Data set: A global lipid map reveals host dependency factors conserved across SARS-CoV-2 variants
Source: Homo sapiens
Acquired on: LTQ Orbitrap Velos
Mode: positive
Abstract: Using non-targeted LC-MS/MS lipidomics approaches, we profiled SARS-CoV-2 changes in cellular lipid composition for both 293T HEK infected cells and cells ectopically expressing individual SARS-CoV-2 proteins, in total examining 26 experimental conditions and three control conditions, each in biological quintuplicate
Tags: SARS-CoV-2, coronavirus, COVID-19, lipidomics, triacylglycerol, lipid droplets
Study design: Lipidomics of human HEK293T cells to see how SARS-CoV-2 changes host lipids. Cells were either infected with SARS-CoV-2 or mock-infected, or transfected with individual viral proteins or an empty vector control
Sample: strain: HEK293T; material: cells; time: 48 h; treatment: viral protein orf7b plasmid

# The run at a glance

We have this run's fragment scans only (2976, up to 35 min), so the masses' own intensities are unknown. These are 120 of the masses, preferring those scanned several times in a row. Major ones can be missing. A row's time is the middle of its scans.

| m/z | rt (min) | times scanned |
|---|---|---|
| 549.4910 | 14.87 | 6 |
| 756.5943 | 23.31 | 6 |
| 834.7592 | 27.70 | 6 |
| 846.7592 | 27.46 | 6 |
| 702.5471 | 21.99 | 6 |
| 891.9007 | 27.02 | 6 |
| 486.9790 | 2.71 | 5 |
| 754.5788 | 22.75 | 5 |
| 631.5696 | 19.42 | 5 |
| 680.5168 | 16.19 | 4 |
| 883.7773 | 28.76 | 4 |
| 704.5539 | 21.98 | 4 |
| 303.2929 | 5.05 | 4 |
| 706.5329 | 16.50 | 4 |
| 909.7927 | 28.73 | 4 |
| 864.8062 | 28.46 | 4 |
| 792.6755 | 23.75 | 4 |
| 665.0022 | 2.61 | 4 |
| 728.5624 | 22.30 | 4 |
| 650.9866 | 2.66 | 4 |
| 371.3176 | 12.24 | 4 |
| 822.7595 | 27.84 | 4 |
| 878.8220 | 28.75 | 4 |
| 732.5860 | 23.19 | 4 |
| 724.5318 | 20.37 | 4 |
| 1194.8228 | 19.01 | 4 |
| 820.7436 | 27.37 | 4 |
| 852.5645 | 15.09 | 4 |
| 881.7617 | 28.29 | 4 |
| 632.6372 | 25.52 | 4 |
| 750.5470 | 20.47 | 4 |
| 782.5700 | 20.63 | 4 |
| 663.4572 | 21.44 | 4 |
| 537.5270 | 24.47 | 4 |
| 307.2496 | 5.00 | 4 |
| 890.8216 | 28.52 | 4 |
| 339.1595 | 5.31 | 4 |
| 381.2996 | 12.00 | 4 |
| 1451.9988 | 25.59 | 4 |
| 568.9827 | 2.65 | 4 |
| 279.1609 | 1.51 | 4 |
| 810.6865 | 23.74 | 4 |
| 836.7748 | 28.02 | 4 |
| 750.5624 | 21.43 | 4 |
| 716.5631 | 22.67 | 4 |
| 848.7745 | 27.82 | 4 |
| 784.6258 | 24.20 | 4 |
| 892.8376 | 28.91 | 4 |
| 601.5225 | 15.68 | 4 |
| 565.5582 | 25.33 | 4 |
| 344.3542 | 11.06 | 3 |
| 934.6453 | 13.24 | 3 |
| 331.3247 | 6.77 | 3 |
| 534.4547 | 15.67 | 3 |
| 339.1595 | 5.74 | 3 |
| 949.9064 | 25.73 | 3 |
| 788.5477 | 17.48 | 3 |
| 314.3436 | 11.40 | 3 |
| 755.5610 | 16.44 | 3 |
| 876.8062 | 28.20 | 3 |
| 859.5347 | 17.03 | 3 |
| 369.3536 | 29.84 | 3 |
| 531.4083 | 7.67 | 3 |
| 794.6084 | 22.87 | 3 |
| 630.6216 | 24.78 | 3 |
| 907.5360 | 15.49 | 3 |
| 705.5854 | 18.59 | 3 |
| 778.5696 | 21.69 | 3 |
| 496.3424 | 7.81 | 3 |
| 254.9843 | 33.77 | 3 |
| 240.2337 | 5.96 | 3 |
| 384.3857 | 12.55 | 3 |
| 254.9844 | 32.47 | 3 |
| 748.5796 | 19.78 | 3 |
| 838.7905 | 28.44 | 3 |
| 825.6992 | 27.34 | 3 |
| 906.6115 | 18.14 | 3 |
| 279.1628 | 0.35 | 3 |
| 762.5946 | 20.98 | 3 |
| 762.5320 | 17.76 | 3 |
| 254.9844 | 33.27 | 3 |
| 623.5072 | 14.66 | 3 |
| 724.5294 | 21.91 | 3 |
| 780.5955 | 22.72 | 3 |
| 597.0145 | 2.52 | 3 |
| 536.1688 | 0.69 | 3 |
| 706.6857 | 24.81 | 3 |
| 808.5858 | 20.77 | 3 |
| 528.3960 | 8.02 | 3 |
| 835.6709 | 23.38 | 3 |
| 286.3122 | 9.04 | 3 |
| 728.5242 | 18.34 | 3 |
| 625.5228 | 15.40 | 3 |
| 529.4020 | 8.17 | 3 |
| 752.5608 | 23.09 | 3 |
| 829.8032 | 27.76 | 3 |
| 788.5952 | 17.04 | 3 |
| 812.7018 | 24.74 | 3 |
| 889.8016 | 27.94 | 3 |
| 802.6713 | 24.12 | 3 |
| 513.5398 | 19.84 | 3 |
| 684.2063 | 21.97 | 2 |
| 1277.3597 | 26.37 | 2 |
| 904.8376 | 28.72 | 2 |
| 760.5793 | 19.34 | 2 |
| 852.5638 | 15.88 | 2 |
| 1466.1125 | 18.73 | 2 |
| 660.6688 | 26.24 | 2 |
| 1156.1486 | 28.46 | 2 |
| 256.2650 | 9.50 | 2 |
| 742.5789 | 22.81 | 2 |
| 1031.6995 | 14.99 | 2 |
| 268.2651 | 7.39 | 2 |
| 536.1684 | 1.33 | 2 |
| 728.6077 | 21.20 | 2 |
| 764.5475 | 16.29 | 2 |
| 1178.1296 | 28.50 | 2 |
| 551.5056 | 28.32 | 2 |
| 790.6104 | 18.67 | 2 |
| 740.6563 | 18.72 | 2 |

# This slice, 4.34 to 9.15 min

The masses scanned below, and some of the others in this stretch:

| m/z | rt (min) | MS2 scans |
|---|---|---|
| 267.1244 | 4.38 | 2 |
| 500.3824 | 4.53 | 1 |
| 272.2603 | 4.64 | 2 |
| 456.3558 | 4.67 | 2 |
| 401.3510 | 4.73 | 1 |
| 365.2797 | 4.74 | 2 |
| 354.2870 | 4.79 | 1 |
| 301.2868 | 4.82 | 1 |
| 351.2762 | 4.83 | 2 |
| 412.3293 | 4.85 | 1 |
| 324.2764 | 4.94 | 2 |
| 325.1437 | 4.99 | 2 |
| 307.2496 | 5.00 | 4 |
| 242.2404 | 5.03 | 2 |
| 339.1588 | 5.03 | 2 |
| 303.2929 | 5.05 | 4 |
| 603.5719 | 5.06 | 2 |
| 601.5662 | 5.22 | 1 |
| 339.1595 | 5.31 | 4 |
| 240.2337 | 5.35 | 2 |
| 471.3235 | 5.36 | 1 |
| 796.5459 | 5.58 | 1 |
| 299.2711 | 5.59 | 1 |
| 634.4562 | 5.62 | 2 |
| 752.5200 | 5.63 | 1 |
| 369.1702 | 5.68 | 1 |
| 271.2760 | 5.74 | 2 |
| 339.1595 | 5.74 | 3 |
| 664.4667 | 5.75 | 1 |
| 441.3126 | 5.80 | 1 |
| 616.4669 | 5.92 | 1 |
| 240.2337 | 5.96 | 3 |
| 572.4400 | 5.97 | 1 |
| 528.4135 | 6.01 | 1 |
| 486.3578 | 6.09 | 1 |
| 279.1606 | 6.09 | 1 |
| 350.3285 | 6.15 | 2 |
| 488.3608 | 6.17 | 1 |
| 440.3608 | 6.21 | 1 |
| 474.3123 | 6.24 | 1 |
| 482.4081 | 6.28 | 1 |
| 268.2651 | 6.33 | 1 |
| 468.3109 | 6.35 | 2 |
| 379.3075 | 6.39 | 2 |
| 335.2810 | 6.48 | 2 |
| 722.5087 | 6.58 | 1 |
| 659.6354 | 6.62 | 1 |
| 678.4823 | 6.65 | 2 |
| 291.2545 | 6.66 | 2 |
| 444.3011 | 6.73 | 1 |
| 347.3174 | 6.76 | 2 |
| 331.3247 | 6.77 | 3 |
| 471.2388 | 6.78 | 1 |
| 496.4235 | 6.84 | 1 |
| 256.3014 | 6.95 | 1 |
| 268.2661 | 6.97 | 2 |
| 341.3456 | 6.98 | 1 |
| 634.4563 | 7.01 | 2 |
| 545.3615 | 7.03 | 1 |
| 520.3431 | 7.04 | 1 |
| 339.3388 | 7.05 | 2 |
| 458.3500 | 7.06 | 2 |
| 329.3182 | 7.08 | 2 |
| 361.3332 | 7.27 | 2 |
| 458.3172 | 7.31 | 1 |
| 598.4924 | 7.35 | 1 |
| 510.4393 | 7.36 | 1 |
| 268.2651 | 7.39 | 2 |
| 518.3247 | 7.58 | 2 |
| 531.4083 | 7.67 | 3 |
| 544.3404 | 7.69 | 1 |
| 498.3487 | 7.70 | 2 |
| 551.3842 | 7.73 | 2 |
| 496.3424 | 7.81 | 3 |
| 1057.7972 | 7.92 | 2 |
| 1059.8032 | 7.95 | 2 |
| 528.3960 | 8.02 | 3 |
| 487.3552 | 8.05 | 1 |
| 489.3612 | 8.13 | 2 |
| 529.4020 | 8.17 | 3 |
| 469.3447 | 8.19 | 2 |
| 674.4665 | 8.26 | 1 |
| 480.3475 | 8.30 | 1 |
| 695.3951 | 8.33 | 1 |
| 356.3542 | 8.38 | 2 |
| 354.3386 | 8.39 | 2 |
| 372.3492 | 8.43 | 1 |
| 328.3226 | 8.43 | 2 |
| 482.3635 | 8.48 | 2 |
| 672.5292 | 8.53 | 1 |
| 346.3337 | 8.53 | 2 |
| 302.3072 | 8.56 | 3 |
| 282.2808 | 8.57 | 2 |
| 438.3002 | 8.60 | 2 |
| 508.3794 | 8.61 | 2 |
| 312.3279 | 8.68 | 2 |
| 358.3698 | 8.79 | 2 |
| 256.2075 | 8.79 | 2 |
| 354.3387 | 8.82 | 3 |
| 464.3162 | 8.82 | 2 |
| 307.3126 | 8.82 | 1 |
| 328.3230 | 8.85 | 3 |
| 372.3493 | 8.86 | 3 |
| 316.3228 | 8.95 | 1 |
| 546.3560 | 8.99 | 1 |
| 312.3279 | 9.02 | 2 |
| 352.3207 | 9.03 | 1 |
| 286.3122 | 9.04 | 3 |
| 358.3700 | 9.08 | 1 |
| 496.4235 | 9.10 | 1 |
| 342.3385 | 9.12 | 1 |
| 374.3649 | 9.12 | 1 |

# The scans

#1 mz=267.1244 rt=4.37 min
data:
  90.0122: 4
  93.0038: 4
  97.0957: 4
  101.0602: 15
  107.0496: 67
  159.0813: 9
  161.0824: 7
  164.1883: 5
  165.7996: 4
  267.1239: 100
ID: Assigned ions: 159.0813 C11H11O+, 107.0496 C7H7O+, 101.0602 C5H9O2+. The ion is C14H19O5+.

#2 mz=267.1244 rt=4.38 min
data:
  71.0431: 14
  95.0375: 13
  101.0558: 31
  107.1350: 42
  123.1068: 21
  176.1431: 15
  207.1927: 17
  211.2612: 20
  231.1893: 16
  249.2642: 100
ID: The ion is C14H19O5+. A better scan would help confirm this. Some main peaks are unassigned, so the spectrum may be mixed.

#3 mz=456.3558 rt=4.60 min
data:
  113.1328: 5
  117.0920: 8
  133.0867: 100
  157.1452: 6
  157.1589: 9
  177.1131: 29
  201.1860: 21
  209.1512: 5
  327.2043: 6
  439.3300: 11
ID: Fragment formulas: 439.3300 C22H47O8+, 201.1860 C12H25O2+, 177.1131 C8H17O4+, 133.0867 C6H13O3+. C22H50NO8+; most likely C22H46O8 as [M+NH4]+. No structure assigned.

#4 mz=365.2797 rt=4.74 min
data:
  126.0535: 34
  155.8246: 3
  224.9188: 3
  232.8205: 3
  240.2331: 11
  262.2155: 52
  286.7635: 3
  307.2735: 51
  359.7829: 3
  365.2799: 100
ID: [M+Na]+ of C19H38N2O3: Lauramidopropyl betaine, CCCCCCCCCCCC(=O)NCCC[N+](C)(C)CC(=O)[O-], or an isomer much like it.

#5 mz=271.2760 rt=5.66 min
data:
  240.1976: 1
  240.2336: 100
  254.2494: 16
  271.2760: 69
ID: Assigned ions: 254.2494 C16H32NO+, 240.2336 C15H30NO+. C16H35N2O+; most likely C16H34N2O as [M+H]+. No structure assigned.
Chance of each structure for C16H34N2O [M+H]+:
  N-[3-(methylamino)propyl]dodecanamide, CCCCCCCCCCCC(=O)NCCCNC, p=0.08
  N-(3-aminopropyl)-N-methyldodecanamide, CCCCCCCCCCCC(=O)N(C)CCCN, p=0.06
  other, p=0.86

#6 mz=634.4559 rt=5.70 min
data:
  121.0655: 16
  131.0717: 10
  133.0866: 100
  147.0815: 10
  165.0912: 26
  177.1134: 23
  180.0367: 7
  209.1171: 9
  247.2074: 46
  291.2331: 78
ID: Peaks explained: 291.2331 C19H31O2+, 247.2074 C17H27O+, 165.0912 C10H13O2+, 133.0866 C6H13O3+. [M+NH4]+ of C33H60O10: Nonoxynol-9, CCCCCCCCCc1ccc(OCCOCCOCCOCCOCCOCCOCCOCCOCCO)cc1, or an isomer much like it.
Chance of each structure for C33H60O10 [M+NH4]+:
  Nonoxynol-9, CCCCCCCCCc1ccc(OCCOCCOCCOCCOCCOCCOCCOCCOCCO)cc1, p=0.37
  CCC(C)CC(C)(CC)c1ccc(OCCOCCOCCOCCOCCOCCOCCOCCOCCO)cc1, p=0.06
  CCC(C)CCC(CC)c1ccc(OCCOCCOCCOCCOCCOCCOCCOCCOCCO)cc1, p=0.05
  CCCCCCC(C)(C)c1ccc(OCCOCCOCCOCCOCCOCCOCCOCCOCCO)cc1, p=0.04
  other, p=0.48

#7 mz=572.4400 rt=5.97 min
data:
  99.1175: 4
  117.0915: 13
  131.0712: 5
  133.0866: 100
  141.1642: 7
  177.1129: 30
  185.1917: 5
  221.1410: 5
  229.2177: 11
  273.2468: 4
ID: Assigned ions: 229.2177 C14H29O2+, 177.1129 C8H17O4+, 133.0866 C6H13O3+, 117.0915 C6H13O2+. C28H62NO10+; most likely C28H58O10 as [M+NH4]+. No structure assigned. Likely class: Organooxygen compounds.
Chance of each structure for C28H58O10 [M+NH4]+:
  CCCCCCCCCCOCCOCCOCCOCCOCCOCCOCCOCCOCCO, p=0.50
  CC(C)CCCCCCCOCCOCCOCCOCCOCCOCCOCCOCCOCCO, p=0.05
  other, p=0.45

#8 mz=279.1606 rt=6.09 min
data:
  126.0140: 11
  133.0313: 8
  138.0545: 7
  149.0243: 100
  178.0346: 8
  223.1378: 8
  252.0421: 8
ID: C16H23O4+; most likely C16H22O4 as [M+H]+. No structure assigned.

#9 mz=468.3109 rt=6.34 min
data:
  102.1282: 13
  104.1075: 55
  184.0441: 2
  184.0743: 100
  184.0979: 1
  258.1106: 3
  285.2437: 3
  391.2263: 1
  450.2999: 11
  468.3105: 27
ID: Peaks explained: 450.2999 C22H45NO6P+, 184.0743 C5H15NO4P+, 104.1075 C5H14NO+, 102.1282 C6H16N+. [M+H]+ of LPC 14:0, C22H46NO7P (rule-based lipid annotation).

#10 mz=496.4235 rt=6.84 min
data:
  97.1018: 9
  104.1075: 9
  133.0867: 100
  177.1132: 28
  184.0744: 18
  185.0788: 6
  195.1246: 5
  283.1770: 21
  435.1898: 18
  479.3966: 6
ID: C26H58NO7+; most likely C26H54O7 as [M+NH4]+. No structure assigned.
Chance of each structure for C26H54O7 [M+NH4]+:
  3,6,9,12,15,18-Hexaoxadotriacontan-1-ol, CCCCCCCCCCCCCCOCCOCCOCCOCCOCCOCCO, p=0.24
  CCCCCCCCCCCCC(C)OCCOCCOCCOCCOCCOCCO (in silico), p=0.07
  other, p=0.69

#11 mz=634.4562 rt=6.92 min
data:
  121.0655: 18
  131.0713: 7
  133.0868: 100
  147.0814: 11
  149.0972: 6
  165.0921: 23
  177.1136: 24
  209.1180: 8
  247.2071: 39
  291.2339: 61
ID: [M+NH4]+ of C33H60O10: Nonoxynol-9, CCCCCCCCCc1ccc(OCCOCCOCCOCCOCCOCCOCCOCCOCCO)cc1, or an isomer much like it. Likely class: Phenol ethers.
Chance of each structure for C33H60O10 [M+NH4]+:
  Nonoxynol-9, CCCCCCCCCc1ccc(OCCOCCOCCOCCOCCOCCOCCOCCOCCO)cc1, p=0.38
  CCC(C)CC(C)(CC)c1ccc(OCCOCCOCCOCCOCCOCCOCCOCCOCCO)cc1, p=0.06
  CCC(C)CCC(CC)c1ccc(OCCOCCOCCOCCOCCOCCOCCOCCOCCO)cc1, p=0.05
  CCCCCCC(C)(C)c1ccc(OCCOCCOCCOCCOCCOCCOCCOCCOCCO)cc1, p=0.04
  other, p=0.47

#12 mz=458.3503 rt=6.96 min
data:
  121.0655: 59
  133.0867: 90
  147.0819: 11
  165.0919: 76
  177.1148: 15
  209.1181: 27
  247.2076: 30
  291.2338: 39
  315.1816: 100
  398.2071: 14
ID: Assigned product ions: 315.1816 C16H27O6+, 165.0919 C10H13O2+. C25H48NO6+; most likely C25H44O6 as [M+NH4]+. No structure assigned.
Chance of each structure for C25H44O6 [M+NH4]+:
  CCCCCCC(C)(C)c1ccc(OCCOCCOCCOCCOCCO)cc1, p=0.43
  CCCCCCCCCc1ccc(OCCOCCOCCOCCOCCO)cc1, p=0.11
  CCCCCC(C)(CC)c1ccc(OCCOCCOCCOCCOCCO)cc1, p=0.04
  CCC(C)CCC(CC)c1ccc(OCCOCCOCCOCCOCCO)cc1, p=0.04
  other, p=0.38

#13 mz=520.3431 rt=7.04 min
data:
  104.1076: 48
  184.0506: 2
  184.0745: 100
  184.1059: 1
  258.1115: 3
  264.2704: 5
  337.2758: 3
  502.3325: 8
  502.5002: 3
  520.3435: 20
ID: LPC 18:2, C26H50NO7P, [M+H]+; lysophosphatidylcholine by its class-specific fragments.

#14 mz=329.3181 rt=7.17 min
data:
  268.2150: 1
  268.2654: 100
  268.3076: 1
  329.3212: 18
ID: The ion is C19H41N2O2+.
Chance of each structure for C19H40N2O2 [M+H]+:
  N,N-dimethyl-3-(tetradecanoylamino)propan-1-amine oxide, CCCCCCCCCCCCCC(=O)NCCC[N+](C)(C)[O-], p=0.28
  N-[2-(2-hydroxyethylamino)ethyl]pentadecanamide, CCCCCCCCCCCCCCC(=O)NCCNCCO, p=0.03
  other, p=0.69

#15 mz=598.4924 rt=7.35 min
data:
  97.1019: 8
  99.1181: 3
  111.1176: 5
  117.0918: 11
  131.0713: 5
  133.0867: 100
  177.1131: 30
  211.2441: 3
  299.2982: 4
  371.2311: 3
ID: Tentatively CCCCCCCCCCCCCCCOCCOCCOCCOCCOCCOCCOCCOCCO or a related isomer (C31H64O9, [M+NH4]+). Likely class: Organooxygen compounds.
Chance of each structure for C31H64O9 [M+NH4]+:
  CCCCCCCCCCCCCCCOCCOCCOCCOCCOCCOCCOCCOCCO, p=0.29
  CC(C)CCCC(C)CCCC(C)CCOCCOCCOCCOCCOCCOCCOCCOCCO, p=0.07
  other, p=0.64

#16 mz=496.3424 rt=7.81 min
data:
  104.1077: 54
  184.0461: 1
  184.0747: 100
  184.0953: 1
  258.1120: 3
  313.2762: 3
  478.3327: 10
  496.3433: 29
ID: Assigned ions: 478.3327 C24H49NO6P+, 184.0747 C5H15NO4P+, 104.1077 C5H14NO+. Level 3: LPC 16:0 | C24H50NO7P | [M+H]+.

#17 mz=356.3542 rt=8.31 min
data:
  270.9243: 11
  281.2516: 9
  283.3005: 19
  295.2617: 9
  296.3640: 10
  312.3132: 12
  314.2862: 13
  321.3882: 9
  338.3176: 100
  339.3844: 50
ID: Tentative composition C22H46NO2+.

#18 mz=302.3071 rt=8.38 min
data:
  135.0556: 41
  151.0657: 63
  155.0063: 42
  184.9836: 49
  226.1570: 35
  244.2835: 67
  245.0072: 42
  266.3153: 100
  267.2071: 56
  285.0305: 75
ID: The ion is C18H40NO2+. Some main peaks are unassigned, so the spectrum may be mixed.

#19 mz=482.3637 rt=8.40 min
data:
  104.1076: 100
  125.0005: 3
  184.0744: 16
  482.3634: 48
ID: Fragments: 184.0744 C5H15NO4P+, 104.1076 C5H14NO+. Probably LPC O-16:0, C24H52NO6P, as [M+H]+.

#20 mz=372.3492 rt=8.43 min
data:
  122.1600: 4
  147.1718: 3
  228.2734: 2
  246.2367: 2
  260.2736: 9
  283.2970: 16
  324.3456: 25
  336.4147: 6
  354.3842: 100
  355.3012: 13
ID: Tentative composition C22H46NO3+. Some main peaks are unassigned, so the spectrum may be mixed.

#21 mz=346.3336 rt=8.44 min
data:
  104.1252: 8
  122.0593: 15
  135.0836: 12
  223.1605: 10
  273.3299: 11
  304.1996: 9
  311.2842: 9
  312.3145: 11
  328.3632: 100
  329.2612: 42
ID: Tentative composition C20H44NO3+. Some main peaks are unassigned, so the spectrum may be mixed.

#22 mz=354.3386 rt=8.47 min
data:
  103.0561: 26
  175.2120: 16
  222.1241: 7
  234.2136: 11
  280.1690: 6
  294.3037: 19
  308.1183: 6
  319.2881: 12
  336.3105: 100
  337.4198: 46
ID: Tentative composition C22H44NO2+. Some main peaks are unassigned, so the spectrum may be mixed.

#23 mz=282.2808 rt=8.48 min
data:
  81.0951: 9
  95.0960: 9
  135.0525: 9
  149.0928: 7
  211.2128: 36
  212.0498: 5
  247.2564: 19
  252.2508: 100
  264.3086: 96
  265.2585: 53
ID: Tentative composition C18H36NO+. Some main peaks are unassigned, so the spectrum may be mixed.

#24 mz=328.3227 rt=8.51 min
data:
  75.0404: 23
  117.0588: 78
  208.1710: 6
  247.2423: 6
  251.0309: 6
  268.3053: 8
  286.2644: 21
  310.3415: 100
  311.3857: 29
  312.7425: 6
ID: Tentative composition C20H42NO2+. Some main peaks are unassigned, so the spectrum may be mixed.

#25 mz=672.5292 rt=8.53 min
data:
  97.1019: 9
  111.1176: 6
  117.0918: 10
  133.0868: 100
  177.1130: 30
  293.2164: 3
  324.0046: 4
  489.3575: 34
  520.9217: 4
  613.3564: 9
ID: Assigned product ions: 177.1130 C8H17O4+, 133.0868 C6H13O3+, 117.0918 C6H13O2+, 97.1019 C7H13+. Tentatively CCCCCCCCCCCCCCOCCOCCOCCOCCOCCOCCOCCOCCOCCOCCO or a related isomer (C34H70O11, [M+NH4]+).

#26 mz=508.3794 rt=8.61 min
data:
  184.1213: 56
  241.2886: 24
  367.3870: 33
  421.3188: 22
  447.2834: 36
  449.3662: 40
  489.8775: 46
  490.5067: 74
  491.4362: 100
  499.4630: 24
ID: Tentative composition C26H55NO6P+. A better scan would help confirm this. Some main peaks are unassigned, so the spectrum may be mixed.

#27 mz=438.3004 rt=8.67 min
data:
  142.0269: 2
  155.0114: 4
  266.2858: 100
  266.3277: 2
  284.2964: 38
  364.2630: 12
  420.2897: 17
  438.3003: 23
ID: Fragments: 420.2897 C21H43NO5P+, 364.2630 C18H39NO4P+, 284.2964 C18H38NO+, 266.2858 C18H36N+, 155.0114 C3H8O5P+, 142.0269 C2H9NO4P+. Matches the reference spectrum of LPE O-16:1: C21H44NO6P, ion [M+H]+.

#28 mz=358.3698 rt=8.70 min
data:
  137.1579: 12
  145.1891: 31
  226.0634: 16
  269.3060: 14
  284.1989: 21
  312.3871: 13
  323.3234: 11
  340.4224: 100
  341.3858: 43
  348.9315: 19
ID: Tentative composition C22H48NO2+. Some main peaks are unassigned, so the spectrum may be mixed.

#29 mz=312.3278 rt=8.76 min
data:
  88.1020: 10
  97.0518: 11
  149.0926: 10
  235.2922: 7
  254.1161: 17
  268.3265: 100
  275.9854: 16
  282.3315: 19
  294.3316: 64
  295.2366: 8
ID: Tentative composition C20H42NO+. This ion alone may not settle the call. Some main peaks are unassigned, so the spectrum may be mixed.

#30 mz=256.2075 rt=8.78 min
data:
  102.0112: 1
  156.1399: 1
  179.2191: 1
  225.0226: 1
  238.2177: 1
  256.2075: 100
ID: Tentative composition C18H26N+.

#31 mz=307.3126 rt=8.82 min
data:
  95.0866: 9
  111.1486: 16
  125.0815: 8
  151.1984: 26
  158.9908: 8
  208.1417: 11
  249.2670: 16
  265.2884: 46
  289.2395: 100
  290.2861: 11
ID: Mass differences fit NH3 to 290.2861. Tentative composition C20H39N2+. A better scan would help confirm this. Some main peaks are unassigned, so the spectrum may be mixed.

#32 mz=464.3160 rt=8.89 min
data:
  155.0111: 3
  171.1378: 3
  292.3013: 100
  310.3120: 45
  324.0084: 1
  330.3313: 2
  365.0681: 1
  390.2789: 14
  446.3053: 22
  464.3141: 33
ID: Assigned ions: 446.3053 C23H45NO5P+, 390.2789 C20H41NO4P+, 310.3120 C20H40NO+, 292.3013 C20H38N+. [M+H]+ of LPE O-18:2, C23H46NO6P.

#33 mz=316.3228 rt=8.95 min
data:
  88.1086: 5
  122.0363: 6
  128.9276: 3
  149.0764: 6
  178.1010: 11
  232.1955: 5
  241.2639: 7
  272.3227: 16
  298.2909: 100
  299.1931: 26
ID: Tentative composition C19H42NO2+. Some main peaks are unassigned, so the spectrum may be mixed.

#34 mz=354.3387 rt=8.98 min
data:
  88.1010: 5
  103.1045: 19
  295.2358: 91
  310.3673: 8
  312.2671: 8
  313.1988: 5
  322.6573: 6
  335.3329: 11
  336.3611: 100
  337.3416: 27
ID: Tentative composition C22H44NO2+. Some main peaks are unassigned, so the spectrum may be mixed.

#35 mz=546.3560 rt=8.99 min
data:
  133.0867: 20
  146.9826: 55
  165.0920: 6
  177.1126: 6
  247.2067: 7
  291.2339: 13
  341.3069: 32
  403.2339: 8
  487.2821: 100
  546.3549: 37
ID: Mass differences fit C3H9N to 487.2821. Assigned ions: 487.2821 C23H45NaO7P+, 146.9826 C2H5NaO4P+. Probably LPC 18:0, C26H54NO7P, as [M+Na]+.

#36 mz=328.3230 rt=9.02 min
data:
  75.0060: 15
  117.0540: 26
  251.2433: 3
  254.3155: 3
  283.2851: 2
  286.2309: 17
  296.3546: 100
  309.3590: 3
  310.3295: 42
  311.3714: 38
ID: Tentative composition C20H42NO2+. Some main peaks are unassigned, so the spectrum may be mixed.

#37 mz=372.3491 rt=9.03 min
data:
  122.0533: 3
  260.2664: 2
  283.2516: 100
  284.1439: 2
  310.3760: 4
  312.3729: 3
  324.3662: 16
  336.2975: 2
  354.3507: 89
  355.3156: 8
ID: Tentative composition C22H46NO3+. Some main peaks are unassigned, so the spectrum may be mixed.

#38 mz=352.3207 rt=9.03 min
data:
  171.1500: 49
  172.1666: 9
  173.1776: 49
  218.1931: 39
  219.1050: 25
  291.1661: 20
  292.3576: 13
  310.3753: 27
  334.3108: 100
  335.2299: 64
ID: Mass differences fit H2O to 334.3108. Tentative composition C20H43NNaO2+. This ion alone may not settle the call. Some main peaks are unassigned, so the spectrum may be mixed.

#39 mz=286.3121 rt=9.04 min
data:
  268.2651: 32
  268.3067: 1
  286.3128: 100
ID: Tentative composition C18H40NO+. A better scan would help confirm this.

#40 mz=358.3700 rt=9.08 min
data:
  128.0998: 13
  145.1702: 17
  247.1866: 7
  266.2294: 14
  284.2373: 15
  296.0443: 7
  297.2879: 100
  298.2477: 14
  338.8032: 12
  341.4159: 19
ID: Tentative composition C22H48NO2+.

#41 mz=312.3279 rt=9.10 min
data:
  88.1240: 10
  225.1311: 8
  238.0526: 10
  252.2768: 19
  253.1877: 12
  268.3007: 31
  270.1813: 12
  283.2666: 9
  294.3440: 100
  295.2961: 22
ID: Tentative composition C20H42NO+. Some main peaks are unassigned, so the spectrum may be mixed.

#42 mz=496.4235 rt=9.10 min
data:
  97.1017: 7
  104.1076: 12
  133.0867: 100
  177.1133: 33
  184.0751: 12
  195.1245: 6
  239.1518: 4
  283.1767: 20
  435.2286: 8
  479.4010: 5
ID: Fragment formulas: 283.1767 C12H27O7+, 195.1245 C8H19O5+, 97.1017 C7H13+. Tentatively 3,6,9,12,15,18-Hexaoxadotriacontan-1-ol, CCCCCCCCCCCCCCOCCOCCOCCOCCOCCOCCO or a related isomer (C26H54O7, [M+NH4]+). Likely class: Organooxygen compounds.
Chance of each structure for C26H54O7 [M+NH4]+:
  3,6,9,12,15,18-Hexaoxadotriacontan-1-ol, CCCCCCCCCCCCCCOCCOCCOCCOCCOCCOCCO, p=0.41
  CCCCCCCCCCCCC(C)OCCOCCOCCOCCOCCOCCO (in silico), p=0.07
  other, p=0.52

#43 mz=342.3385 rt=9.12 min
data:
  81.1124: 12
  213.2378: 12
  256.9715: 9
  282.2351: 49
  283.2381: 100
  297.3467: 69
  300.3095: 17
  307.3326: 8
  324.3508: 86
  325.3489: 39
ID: Tentative composition C21H44NO2+. Some main peaks are unassigned, so the spectrum may be mixed.

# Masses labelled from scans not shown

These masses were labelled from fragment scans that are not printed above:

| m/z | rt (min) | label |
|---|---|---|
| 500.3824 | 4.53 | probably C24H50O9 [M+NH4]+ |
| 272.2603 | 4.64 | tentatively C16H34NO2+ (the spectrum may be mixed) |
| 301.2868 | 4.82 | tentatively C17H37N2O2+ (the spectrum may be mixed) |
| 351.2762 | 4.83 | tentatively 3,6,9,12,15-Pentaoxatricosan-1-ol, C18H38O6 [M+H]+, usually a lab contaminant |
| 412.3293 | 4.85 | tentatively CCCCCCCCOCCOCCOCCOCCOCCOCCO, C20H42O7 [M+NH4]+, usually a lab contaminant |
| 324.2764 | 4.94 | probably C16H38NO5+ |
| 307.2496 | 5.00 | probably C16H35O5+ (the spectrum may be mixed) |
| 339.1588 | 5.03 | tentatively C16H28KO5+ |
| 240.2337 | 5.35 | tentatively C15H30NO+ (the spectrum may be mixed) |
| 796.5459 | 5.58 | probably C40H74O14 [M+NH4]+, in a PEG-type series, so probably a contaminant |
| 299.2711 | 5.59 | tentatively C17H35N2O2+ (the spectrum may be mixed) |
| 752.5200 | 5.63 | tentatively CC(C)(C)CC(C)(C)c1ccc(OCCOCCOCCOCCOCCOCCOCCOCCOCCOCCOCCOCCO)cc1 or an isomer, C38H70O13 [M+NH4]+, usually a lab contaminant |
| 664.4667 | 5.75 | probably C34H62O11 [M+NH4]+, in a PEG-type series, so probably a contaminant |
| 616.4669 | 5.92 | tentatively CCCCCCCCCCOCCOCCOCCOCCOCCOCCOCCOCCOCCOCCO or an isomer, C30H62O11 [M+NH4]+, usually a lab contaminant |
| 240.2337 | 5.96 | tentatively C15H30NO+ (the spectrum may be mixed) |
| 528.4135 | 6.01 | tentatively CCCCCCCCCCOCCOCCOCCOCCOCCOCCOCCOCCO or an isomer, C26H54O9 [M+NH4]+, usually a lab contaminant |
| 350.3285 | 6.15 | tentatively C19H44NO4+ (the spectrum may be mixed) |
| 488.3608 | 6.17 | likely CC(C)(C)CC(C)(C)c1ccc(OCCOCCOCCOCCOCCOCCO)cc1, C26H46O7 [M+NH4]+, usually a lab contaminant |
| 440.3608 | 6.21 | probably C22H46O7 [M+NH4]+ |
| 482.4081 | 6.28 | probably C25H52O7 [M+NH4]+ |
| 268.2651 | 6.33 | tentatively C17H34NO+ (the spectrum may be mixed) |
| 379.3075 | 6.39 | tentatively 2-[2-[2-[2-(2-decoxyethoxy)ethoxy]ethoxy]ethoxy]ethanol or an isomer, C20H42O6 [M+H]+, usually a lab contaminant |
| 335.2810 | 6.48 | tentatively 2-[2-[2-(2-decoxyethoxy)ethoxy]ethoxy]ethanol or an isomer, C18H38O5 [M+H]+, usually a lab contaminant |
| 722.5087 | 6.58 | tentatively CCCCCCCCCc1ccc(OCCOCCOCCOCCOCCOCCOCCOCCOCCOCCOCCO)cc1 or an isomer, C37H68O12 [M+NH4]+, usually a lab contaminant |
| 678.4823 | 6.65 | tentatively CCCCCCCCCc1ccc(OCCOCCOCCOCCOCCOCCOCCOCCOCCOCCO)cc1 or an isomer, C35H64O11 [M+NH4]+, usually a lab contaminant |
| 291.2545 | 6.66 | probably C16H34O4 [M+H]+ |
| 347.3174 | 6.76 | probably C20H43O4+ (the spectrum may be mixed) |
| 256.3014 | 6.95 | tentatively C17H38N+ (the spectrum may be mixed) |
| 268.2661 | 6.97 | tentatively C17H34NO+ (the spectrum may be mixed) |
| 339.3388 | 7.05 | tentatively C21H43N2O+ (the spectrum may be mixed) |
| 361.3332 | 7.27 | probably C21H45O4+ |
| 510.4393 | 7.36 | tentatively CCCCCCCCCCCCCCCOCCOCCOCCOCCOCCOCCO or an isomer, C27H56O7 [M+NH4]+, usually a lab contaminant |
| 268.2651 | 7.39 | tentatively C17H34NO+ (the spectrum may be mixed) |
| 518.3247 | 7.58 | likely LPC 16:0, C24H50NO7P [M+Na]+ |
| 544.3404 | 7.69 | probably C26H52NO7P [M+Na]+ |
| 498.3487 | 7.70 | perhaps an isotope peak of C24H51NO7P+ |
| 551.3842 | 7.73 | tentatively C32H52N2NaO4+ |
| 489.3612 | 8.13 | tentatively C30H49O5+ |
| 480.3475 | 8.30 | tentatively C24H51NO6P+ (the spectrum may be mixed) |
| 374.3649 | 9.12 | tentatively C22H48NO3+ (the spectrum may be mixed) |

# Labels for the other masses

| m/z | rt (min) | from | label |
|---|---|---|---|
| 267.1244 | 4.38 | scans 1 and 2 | C14H19O5+ |
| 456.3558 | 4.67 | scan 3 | probably C22H46O8 [M+NH4]+ |
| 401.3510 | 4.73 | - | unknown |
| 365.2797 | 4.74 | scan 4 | Lauramidopropyl betaine or an isomer, C19H38N2O3 [M+Na]+, usually a lab contaminant |
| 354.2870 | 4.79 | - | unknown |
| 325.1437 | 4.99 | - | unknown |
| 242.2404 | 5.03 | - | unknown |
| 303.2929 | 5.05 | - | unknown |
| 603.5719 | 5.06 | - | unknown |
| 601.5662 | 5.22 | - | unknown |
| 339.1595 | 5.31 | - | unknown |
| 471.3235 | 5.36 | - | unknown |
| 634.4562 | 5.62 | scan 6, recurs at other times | Nonoxynol-9 or an isomer, C33H60O10 [M+NH4]+, usually a lab contaminant (perhaps background, or a peak's tail) |
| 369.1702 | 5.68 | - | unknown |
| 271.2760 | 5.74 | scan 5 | probably C16H34N2O [M+H]+ |
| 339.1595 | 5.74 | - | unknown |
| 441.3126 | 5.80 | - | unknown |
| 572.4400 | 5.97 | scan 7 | probably C28H58O10 [M+NH4]+ |
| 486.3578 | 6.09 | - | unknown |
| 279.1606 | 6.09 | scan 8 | probably C16H22O4 [M+H]+ |
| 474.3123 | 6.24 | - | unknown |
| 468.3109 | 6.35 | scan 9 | LPC 14:0, C22H46NO7P [M+H]+ |
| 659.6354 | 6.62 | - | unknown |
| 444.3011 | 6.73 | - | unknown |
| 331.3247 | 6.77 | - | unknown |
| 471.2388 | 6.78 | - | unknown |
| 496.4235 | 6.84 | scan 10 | probably C26H54O7 [M+NH4]+ |
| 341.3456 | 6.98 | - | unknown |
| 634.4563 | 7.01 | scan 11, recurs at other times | Nonoxynol-9 or an isomer, C33H60O10 [M+NH4]+, usually a lab contaminant (perhaps background, or a peak's tail) |
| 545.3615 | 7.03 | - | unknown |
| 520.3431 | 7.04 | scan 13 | LPC 18:2, C26H50NO7P [M+H]+ |
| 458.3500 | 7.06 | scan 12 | probably C25H44O6 [M+NH4]+ |
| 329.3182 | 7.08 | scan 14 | C19H41N2O2+ |
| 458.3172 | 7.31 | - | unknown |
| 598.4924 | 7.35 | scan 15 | tentatively CCCCCCCCCCCCCCCOCCOCCOCCOCCOCCOCCOCCOCCO or an isomer, C31H64O9 [M+NH4]+, usually a lab contaminant |
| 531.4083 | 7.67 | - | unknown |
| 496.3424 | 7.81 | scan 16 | LPC 16:0, C24H50NO7P [M+H]+ |
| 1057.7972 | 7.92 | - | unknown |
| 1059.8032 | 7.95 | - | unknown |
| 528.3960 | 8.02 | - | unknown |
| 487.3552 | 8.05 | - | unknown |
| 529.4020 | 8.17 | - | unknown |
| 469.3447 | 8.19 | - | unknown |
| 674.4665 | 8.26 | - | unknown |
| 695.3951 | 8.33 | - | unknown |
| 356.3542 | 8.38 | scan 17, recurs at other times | tentatively C22H46NO2+ (perhaps background, or a peak's tail) |
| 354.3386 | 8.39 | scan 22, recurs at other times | tentatively C22H44NO2+ (the spectrum may be mixed) (perhaps background, or a peak's tail) |
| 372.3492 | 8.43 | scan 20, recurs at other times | tentatively C22H46NO3+ (the spectrum may be mixed) (perhaps background, or a peak's tail) |
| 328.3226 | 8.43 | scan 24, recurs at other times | tentatively C20H42NO2+ (the spectrum may be mixed) (perhaps background, or a peak's tail) |
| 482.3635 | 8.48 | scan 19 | likely LPC O-16:0, C24H52NO6P [M+H]+ |
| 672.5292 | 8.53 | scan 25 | tentatively CCCCCCCCCCCCCCOCCOCCOCCOCCOCCOCCOCCOCCOCCOCCO or an isomer, C34H70O11 [M+NH4]+, usually a lab contaminant |
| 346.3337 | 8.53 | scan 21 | tentatively C20H44NO3+ (the spectrum may be mixed) |
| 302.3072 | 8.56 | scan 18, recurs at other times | probably C18H40NO2+ (the spectrum may be mixed) (perhaps background, or a peak's tail) |
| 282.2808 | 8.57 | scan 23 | tentatively C18H36NO+ (the spectrum may be mixed) |
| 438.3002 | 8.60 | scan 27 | putatively LPE O-16:1, C21H44NO6P [M+H]+ |
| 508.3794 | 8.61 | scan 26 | tentatively C26H55NO6P+ (the spectrum may be mixed) |
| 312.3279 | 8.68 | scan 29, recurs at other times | tentatively C20H42NO+ (the spectrum may be mixed) (perhaps background, or a peak's tail) |
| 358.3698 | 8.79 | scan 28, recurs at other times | tentatively C22H48NO2+ (the spectrum may be mixed) (perhaps background, or a peak's tail) |
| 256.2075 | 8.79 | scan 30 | tentatively C18H26N+ |
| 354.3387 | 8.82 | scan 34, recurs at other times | tentatively C22H44NO2+ (the spectrum may be mixed) (perhaps background, or a peak's tail) |
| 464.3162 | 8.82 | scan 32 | LPE O-18:2, C23H46NO6P [M+H]+ |
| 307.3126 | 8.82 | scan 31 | tentatively C20H39N2+ (the spectrum may be mixed) |
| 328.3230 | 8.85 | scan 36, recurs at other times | tentatively C20H42NO2+ (the spectrum may be mixed) (perhaps background, or a peak's tail) |
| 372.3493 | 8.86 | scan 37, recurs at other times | tentatively C22H46NO3+ (the spectrum may be mixed) (perhaps background, or a peak's tail) |
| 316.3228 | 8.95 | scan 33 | tentatively C19H42NO2+ (the spectrum may be mixed) |
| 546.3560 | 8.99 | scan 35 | likely LPC 18:0, C26H54NO7P [M+Na]+ |
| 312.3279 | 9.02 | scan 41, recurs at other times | tentatively C20H42NO+ (the spectrum may be mixed) (perhaps background, or a peak's tail) |
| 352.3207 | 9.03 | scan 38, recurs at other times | tentatively C20H43NNaO2+ (the spectrum may be mixed) (perhaps background, or a peak's tail) |
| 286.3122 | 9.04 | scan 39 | tentatively C18H40NO+ |
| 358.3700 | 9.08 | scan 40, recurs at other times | tentatively C22H48NO2+ (perhaps background, or a peak's tail) |
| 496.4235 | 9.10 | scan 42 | tentatively 3,6,9,12,15,18-Hexaoxadotriacontan-1-ol or an isomer, C26H54O7 [M+NH4]+, usually a lab contaminant |
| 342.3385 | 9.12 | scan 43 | tentatively C21H44NO2+ (the spectrum may be mixed) |